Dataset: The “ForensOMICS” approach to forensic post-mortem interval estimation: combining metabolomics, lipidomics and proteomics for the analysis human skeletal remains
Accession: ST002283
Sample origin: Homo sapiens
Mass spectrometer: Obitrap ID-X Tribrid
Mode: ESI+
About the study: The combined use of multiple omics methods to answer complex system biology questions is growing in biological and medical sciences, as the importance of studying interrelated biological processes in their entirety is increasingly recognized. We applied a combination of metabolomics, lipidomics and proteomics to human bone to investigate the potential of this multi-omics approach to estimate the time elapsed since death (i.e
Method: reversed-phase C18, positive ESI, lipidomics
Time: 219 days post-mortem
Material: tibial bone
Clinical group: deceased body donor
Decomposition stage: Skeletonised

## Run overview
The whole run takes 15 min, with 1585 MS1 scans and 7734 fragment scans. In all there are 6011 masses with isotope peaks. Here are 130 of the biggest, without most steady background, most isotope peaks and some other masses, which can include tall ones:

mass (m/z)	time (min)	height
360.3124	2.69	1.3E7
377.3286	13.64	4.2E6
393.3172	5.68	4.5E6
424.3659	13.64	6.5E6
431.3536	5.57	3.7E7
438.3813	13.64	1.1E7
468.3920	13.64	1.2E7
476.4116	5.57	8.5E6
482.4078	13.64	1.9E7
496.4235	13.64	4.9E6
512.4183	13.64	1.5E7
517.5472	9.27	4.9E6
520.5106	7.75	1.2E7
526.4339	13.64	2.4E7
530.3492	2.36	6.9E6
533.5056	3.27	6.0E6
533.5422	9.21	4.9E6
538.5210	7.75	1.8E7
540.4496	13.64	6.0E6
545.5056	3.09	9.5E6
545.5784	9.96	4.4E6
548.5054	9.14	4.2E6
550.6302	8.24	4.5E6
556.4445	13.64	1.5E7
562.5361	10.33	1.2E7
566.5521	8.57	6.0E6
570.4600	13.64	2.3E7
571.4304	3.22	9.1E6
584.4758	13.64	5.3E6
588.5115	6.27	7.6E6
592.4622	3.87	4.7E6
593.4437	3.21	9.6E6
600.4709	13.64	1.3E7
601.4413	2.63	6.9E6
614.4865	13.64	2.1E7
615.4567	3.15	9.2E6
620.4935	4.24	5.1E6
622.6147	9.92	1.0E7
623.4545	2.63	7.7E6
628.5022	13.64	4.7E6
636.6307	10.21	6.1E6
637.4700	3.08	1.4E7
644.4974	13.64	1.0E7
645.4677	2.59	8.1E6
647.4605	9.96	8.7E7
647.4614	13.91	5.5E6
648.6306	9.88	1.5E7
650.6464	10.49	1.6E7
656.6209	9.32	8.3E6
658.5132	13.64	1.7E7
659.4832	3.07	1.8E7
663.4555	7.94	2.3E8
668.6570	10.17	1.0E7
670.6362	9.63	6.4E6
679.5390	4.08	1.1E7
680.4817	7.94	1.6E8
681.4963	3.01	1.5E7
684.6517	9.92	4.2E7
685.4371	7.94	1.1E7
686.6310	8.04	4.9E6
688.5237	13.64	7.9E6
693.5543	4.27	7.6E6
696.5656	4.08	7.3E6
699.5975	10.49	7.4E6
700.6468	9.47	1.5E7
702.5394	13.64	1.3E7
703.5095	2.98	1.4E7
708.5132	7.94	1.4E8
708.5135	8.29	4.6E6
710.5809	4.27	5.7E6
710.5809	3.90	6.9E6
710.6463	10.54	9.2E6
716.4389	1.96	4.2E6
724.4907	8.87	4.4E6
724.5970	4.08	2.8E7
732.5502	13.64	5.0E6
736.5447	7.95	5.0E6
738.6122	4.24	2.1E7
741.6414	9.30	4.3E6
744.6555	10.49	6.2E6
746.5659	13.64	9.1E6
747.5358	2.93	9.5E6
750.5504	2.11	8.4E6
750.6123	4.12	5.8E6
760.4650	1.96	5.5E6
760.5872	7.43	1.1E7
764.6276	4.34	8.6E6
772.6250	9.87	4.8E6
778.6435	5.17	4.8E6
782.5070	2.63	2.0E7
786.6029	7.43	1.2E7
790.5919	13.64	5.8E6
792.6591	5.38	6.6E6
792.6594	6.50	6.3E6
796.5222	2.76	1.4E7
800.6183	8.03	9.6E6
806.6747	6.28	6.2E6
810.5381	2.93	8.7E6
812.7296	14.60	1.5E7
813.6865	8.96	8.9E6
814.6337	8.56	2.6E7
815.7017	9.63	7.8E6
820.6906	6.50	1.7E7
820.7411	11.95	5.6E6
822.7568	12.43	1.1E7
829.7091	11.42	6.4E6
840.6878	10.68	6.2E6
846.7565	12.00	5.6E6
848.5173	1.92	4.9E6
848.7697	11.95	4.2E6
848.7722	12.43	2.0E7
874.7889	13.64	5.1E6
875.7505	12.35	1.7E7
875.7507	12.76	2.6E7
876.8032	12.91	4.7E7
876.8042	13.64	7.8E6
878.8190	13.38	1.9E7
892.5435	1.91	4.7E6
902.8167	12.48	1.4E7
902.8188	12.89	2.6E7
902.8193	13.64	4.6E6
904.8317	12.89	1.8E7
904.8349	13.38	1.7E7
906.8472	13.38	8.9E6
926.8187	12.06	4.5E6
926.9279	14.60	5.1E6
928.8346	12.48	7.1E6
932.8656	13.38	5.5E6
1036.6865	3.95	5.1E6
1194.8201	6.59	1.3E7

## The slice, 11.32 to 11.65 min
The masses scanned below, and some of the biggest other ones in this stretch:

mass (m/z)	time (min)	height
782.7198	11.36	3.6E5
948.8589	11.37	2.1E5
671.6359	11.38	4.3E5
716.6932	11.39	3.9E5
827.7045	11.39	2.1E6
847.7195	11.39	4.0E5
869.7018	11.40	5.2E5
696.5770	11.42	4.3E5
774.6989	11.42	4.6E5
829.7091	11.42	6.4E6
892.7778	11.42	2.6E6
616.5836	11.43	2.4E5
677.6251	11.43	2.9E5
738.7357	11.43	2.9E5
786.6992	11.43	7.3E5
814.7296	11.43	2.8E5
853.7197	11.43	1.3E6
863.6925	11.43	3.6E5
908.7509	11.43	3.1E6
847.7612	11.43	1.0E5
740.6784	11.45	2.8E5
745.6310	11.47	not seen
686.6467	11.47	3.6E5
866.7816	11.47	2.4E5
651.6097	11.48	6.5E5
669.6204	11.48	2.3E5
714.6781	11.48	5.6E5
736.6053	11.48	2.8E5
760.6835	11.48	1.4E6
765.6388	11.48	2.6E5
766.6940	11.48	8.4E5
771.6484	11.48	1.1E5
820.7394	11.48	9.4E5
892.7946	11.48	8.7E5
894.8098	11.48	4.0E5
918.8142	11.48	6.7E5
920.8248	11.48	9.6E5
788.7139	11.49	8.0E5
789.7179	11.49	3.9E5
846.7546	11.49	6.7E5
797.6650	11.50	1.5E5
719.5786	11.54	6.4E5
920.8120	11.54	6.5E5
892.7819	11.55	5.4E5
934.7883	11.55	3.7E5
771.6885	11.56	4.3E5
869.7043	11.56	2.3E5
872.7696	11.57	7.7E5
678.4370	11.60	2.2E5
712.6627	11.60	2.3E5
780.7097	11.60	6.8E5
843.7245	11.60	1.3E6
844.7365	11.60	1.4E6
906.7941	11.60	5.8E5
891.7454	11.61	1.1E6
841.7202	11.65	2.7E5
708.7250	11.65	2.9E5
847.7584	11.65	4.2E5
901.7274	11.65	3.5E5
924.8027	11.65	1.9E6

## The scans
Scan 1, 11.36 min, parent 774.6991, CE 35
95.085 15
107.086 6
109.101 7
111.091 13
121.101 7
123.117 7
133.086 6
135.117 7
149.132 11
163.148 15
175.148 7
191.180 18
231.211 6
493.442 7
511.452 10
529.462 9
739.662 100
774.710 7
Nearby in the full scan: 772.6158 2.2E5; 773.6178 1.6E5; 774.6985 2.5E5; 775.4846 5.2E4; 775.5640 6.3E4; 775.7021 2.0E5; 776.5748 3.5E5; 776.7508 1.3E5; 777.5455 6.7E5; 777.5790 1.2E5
Precursor loses H2O + NH3 to 739.662. Best ion formula, uncertain: C49H92NO5+.

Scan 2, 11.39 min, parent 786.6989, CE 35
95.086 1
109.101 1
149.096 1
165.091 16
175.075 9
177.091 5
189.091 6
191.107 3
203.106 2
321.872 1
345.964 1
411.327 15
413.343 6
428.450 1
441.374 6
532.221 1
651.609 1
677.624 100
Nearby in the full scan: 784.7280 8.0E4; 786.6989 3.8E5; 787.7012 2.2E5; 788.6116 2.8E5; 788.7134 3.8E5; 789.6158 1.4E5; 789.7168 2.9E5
Ion C50H92NO5+, likely [M+NH4]+ of C50H88O5; structure open. Likely class: Prenol lipids.

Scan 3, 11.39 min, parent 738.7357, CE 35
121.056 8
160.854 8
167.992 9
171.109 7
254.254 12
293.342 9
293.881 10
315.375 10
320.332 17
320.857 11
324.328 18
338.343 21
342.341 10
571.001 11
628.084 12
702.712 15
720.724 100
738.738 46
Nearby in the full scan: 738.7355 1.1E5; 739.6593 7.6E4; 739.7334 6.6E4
Precursor loses H2O to 720.724, 2 H2O to 702.712. Fragment formulas: 720.724 C47H94NO3+, 338.343 C22H44NO+, 324.328 C21H42NO+. Probably Cer 47:0;O3, C47H95NO4, as [M+H]+.

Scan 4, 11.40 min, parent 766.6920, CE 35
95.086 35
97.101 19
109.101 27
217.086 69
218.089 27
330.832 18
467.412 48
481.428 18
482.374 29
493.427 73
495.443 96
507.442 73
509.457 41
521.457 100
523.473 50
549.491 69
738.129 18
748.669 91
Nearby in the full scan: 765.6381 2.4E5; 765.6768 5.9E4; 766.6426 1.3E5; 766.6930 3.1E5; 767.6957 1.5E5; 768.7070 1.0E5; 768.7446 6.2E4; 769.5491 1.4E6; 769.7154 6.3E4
Level 3: TG 44:1 | C47H88O6 | [M+NH4]+. Sum composition; the individual chains are not resolved.

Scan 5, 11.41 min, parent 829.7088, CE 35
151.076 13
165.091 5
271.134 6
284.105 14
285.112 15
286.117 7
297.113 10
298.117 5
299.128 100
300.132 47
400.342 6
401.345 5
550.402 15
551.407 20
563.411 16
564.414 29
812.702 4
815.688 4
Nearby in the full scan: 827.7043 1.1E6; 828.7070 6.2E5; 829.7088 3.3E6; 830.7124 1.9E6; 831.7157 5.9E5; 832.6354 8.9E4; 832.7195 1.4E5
Assigned product ions: 563.411 C37H55O4+, 299.128 C18H19O4+. Best ion formula, uncertain: C56H93O4+.

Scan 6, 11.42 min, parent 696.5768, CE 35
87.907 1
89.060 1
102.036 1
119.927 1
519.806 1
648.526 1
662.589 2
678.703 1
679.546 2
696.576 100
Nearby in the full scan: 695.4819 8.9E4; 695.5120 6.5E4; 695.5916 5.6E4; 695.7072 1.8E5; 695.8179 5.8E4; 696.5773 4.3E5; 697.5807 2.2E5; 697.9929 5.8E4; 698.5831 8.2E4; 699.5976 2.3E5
Reads as inorganic or metal-containing ion.

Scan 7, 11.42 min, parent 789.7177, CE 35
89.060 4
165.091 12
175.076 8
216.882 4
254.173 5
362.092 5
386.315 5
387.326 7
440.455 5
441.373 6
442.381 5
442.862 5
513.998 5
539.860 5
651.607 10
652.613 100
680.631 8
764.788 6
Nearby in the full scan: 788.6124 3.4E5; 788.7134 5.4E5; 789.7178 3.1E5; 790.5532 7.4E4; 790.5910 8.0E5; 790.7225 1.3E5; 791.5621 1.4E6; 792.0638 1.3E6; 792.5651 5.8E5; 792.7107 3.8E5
Best ion formula, uncertain: C50H94NO5+. The selected precursor is its M+1 isotope peak.

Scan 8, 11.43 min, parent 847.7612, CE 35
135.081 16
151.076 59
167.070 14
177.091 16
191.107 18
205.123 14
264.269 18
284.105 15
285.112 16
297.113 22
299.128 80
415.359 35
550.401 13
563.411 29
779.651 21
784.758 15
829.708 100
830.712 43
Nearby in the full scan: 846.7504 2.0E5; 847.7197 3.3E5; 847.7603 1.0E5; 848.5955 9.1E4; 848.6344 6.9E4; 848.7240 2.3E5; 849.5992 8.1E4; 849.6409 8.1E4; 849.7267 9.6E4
Best ion formula, uncertain: C53H100NO6+. The selected precursor is its M+1 isotope peak. The spectrum may be mixed.

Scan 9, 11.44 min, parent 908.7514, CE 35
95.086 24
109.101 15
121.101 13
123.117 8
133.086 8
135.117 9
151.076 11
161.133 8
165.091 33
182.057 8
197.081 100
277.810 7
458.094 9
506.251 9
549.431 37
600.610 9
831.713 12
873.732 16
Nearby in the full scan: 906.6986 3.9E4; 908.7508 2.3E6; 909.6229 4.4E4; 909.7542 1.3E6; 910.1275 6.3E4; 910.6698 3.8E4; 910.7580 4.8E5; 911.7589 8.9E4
Low-mass fragments fit 165.091 C10H13O2+, 151.076 C9H11O2+, 121.101 C9H13+, 109.101 C8H13+, 95.086 C7H11+.

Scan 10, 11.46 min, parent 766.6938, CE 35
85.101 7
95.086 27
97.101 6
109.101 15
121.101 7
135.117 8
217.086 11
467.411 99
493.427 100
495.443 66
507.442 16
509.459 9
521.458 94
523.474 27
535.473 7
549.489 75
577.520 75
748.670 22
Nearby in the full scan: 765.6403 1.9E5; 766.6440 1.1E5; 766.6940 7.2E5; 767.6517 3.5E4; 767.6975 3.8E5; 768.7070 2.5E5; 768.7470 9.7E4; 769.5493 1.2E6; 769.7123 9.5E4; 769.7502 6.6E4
[M+NH4]+ of TG 44:1, C47H88O6 (rule-based lipid annotation).

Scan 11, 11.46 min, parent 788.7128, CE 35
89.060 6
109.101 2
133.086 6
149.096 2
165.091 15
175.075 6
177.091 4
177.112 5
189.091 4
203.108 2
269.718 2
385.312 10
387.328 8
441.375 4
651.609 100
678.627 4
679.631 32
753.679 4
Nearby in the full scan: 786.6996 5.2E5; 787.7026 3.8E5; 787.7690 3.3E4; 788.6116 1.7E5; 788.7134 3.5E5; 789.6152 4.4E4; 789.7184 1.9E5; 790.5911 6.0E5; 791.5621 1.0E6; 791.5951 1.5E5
Best ion formula, uncertain: C50H94NO5+. This scan alone may not settle the call. Much of the strong signal is not assigned to this ion.

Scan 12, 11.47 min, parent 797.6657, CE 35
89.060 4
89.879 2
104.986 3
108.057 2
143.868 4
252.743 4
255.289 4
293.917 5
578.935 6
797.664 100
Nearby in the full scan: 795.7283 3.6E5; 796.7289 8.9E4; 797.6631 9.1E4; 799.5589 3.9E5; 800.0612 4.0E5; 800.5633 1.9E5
Ion formula C49H90NaO6+; adduct and structure open. This scan alone may not settle the call.

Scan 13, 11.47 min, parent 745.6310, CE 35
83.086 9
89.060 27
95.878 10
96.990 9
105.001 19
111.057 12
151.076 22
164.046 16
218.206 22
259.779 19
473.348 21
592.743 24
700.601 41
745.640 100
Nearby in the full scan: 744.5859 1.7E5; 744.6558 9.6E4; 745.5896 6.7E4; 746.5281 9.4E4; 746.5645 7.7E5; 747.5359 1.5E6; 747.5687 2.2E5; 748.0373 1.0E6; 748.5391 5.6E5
Low-mass fragments fit 151.076 C9H11O2+, 89.060 C4H9O2+, 83.086 C6H11+. Possible markers: 89.060 (polyethylene glycol unit).

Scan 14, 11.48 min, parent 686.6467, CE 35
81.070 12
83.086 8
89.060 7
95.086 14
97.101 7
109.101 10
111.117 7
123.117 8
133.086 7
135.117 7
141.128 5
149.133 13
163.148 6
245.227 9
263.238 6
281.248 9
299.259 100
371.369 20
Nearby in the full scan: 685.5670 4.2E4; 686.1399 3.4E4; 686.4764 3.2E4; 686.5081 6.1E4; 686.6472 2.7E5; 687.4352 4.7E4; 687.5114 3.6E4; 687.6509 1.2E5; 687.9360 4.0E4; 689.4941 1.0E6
Level 4: C45H80O3 | [M+NH4]+.

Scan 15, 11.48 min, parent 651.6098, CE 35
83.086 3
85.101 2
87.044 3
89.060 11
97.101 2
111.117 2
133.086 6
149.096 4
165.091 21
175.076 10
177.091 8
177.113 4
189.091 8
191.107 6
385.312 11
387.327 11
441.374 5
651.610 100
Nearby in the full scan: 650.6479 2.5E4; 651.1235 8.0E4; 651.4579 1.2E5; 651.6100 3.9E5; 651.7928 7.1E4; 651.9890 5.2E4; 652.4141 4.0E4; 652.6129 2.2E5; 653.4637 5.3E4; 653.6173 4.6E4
Low-mass fragments fit 149.096 C10H13O+, 97.101 C7H13+, 89.060 C4H9O2+, 87.044 C4H7O2+, 83.086 C6H11+. Possible markers: 89.060 (polyethylene glycol unit).

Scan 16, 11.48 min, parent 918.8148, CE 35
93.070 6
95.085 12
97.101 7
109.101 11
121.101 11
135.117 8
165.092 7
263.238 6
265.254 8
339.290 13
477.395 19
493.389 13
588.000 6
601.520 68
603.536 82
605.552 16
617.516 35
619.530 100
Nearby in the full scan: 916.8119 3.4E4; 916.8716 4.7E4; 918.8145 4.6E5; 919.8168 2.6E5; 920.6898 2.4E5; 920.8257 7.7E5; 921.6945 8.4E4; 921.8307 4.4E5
Ion C57H108NO7+, likely [M+NH4]+ of C57H104O7; structure open. Likely class: Glycerolipids.

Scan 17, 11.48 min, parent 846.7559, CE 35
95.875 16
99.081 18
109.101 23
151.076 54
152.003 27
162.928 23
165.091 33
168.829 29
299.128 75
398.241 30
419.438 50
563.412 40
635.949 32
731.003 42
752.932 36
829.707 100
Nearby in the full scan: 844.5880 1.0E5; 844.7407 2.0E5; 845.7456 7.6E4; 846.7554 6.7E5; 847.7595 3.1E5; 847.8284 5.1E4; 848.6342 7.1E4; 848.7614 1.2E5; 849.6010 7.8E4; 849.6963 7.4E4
Best ion formula, uncertain: C53H100NO6+. This scan alone may not settle the call. Much of the strong signal is not assigned to this ion.

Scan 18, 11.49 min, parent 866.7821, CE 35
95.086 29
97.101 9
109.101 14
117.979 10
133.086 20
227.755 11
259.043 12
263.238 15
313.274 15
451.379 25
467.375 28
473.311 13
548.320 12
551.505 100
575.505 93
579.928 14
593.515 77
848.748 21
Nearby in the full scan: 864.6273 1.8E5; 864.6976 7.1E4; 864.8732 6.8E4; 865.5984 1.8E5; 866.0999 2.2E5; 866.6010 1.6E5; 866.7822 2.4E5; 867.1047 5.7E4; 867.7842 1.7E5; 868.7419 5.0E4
Best ion formula, uncertain: C53H104NO7+.

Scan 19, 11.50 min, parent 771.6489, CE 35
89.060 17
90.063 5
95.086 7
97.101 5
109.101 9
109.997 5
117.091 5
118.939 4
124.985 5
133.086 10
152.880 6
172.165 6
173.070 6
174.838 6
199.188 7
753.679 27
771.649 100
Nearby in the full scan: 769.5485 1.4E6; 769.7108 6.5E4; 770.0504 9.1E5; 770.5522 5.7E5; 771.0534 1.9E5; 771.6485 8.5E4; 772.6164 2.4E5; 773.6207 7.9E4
Comes out with scan 4, and the two masses fit one molecule, C47H88O6, as [M+NH4]+ there and [M+Na]+ here. The ion is then C47H88NaO6+.

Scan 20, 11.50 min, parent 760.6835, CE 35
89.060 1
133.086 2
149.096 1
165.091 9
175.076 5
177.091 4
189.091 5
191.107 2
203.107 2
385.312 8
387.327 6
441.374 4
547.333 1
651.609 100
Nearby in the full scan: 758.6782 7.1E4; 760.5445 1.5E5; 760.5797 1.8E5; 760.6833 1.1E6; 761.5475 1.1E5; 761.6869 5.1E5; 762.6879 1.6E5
Peaks explained: 651.609 C45H79O2+, 387.327 C26H43O2+, 385.312 C26H41O2+, 189.091 C12H13O2+, 175.076 C11H11O2+, 165.091 C10H13O2+. Ion C48H90NO5+, likely [M+NH4]+ of C48H86O5; structure open. Likely class: Prenol lipids.

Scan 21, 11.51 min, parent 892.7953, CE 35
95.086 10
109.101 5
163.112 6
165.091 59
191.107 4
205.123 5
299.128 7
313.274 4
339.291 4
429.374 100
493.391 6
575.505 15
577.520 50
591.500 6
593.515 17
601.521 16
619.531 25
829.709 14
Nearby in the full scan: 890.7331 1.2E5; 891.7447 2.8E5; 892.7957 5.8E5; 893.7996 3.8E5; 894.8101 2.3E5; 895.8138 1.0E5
Ion C55H106NO7+, likely [M+NH4]+ of C55H102O7; structure open. Likely class: Glycerolipids. This scan alone may not settle the call.

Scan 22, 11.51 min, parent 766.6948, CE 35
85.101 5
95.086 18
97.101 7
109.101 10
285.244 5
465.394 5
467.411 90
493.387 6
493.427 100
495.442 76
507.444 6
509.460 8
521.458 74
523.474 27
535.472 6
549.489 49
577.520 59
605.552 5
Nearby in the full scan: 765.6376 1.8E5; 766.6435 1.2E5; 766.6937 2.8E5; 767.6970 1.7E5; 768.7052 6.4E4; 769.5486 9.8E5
[M+NH4]+ of TG 44:1, C47H88O6 (rule-based lipid annotation).

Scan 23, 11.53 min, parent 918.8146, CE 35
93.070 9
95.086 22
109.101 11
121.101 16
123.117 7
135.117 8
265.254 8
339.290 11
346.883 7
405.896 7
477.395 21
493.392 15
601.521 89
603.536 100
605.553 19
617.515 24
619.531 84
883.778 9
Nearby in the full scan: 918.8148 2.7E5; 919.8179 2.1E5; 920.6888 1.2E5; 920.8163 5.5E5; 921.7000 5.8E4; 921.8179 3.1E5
Ion C57H108NO7+, likely [M+NH4]+ of C57H104O7; structure open. Likely class: Glycerolipids.

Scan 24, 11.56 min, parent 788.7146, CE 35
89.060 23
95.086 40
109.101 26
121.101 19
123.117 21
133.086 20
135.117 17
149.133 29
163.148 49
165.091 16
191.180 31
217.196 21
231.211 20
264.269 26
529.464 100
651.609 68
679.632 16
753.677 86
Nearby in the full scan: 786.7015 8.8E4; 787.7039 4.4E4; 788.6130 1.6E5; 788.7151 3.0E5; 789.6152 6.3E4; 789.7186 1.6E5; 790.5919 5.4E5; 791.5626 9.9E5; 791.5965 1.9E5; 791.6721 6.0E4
Precursor loses H2O + NH3 to 753.677. Assigned product ions: 753.677 C50H89O4+, 529.464 C35H61O3+, 163.148 C12H19+, 95.086 C7H11+. Best ion formula, uncertain: C50H94NO5+.

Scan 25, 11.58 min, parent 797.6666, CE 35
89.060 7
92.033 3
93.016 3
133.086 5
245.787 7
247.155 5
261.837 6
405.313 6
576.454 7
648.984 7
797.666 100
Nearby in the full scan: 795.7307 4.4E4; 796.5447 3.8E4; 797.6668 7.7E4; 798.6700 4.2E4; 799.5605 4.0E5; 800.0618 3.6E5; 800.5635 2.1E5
Best ion formula, uncertain: C49H90NaO6+. This scan alone may not settle the call.

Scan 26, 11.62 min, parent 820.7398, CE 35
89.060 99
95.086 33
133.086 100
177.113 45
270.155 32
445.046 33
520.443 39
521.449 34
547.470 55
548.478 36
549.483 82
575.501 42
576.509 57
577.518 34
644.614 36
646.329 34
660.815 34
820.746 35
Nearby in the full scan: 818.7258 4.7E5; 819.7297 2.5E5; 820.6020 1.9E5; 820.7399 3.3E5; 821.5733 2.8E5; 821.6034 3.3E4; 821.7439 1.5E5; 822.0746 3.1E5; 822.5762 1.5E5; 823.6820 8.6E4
Assigned product ions: 577.518 C37H69O4+, 95.086 C7H11+. Best ion formula, uncertain: C51H98NO6+.

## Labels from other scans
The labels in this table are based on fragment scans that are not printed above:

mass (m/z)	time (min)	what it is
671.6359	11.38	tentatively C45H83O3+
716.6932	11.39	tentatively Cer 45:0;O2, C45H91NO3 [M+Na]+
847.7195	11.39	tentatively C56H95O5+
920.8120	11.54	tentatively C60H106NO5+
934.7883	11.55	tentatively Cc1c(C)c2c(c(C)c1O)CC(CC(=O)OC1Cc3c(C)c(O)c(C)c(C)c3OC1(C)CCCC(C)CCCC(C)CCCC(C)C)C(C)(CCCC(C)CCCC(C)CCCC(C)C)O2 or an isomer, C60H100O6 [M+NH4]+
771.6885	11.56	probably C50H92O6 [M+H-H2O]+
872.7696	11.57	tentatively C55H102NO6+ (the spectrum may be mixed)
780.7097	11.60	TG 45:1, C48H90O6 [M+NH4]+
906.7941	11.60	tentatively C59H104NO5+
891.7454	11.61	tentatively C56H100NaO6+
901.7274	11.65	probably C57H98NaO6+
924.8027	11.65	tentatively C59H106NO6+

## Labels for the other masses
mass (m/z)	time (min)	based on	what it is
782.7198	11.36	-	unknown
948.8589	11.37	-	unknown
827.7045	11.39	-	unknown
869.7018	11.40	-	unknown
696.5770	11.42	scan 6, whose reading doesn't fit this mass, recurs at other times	unknown (perhaps background, or a peak's tail)
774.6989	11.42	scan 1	tentatively C49H92NO5+
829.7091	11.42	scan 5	tentatively C56H93O4+
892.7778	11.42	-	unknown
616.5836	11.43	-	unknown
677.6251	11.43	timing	probably an in-source fragment of the molecule that gives 786.6992 (C50H88O5)
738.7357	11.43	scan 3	likely Cer 47:0;O3, C47H95NO4 [M+H]+
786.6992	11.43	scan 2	probably C50H88O5 [M+NH4]+
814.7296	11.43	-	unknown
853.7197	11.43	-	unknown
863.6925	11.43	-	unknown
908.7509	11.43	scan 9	unknown
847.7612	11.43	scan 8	perhaps an isotope peak of C53H100NO6+
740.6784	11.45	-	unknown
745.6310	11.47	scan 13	unknown
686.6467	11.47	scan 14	probably C45H80O3 [M+NH4]+
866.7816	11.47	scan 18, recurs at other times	tentatively C53H104NO7+ (perhaps background, or a peak's tail)
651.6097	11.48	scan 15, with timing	probably an in-source fragment of the molecule that gives 760.6835 (C48H86O5)
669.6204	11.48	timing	probably [M+H]+ of the molecule that gives 686.6467 (C45H80O3)
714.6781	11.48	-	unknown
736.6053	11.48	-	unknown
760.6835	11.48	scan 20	probably C48H86O5 [M+NH4]+
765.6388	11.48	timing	probably [M+Na]+ of the molecule that gives 760.6835 (C48H86O5)
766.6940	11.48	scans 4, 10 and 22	TG 44:1, C47H88O6 [M+NH4]+
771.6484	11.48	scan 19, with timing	probably [M+Na]+ of the molecule that gives 766.6940 (TG 44:1)
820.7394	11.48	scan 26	tentatively C51H98NO6+
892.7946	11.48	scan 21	probably C55H102O7 [M+NH4]+
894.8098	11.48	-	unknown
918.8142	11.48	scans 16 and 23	probably C57H104O7 [M+NH4]+
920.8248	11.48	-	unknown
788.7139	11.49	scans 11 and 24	tentatively C50H94NO5+ (the spectrum may be mixed)
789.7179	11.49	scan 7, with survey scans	probably an isotope peak of 788.7139
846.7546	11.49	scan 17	tentatively C53H100NO6+ (the spectrum may be mixed)
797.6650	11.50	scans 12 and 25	probably C49H90NaO6+
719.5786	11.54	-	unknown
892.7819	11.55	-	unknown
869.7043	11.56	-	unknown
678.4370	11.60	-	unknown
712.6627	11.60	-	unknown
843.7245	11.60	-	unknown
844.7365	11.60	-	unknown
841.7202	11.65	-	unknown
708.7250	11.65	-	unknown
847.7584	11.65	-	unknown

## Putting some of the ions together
- At 11.43 min, 2 masses probably come from one molecule, C50H88O5: 786.6992 [M+NH4]+ and 677.6251 fragment.
- At 11.47 min, 2 masses probably come from one molecule, C45H80O3: 686.6467 [M+NH4]+ and 669.6204 [M+H]+.
- At 11.48 min, 2 masses probably come from one molecule, TG 44:1 (C47H88O6): 766.6940 [M+NH4]+ and 771.6484 [M+Na]+.
- At 11.48 min, 3 masses probably come from one molecule, C48H86O5: 760.6835 [M+NH4]+, 765.6388 [M+Na]+ and 651.6097 fragment.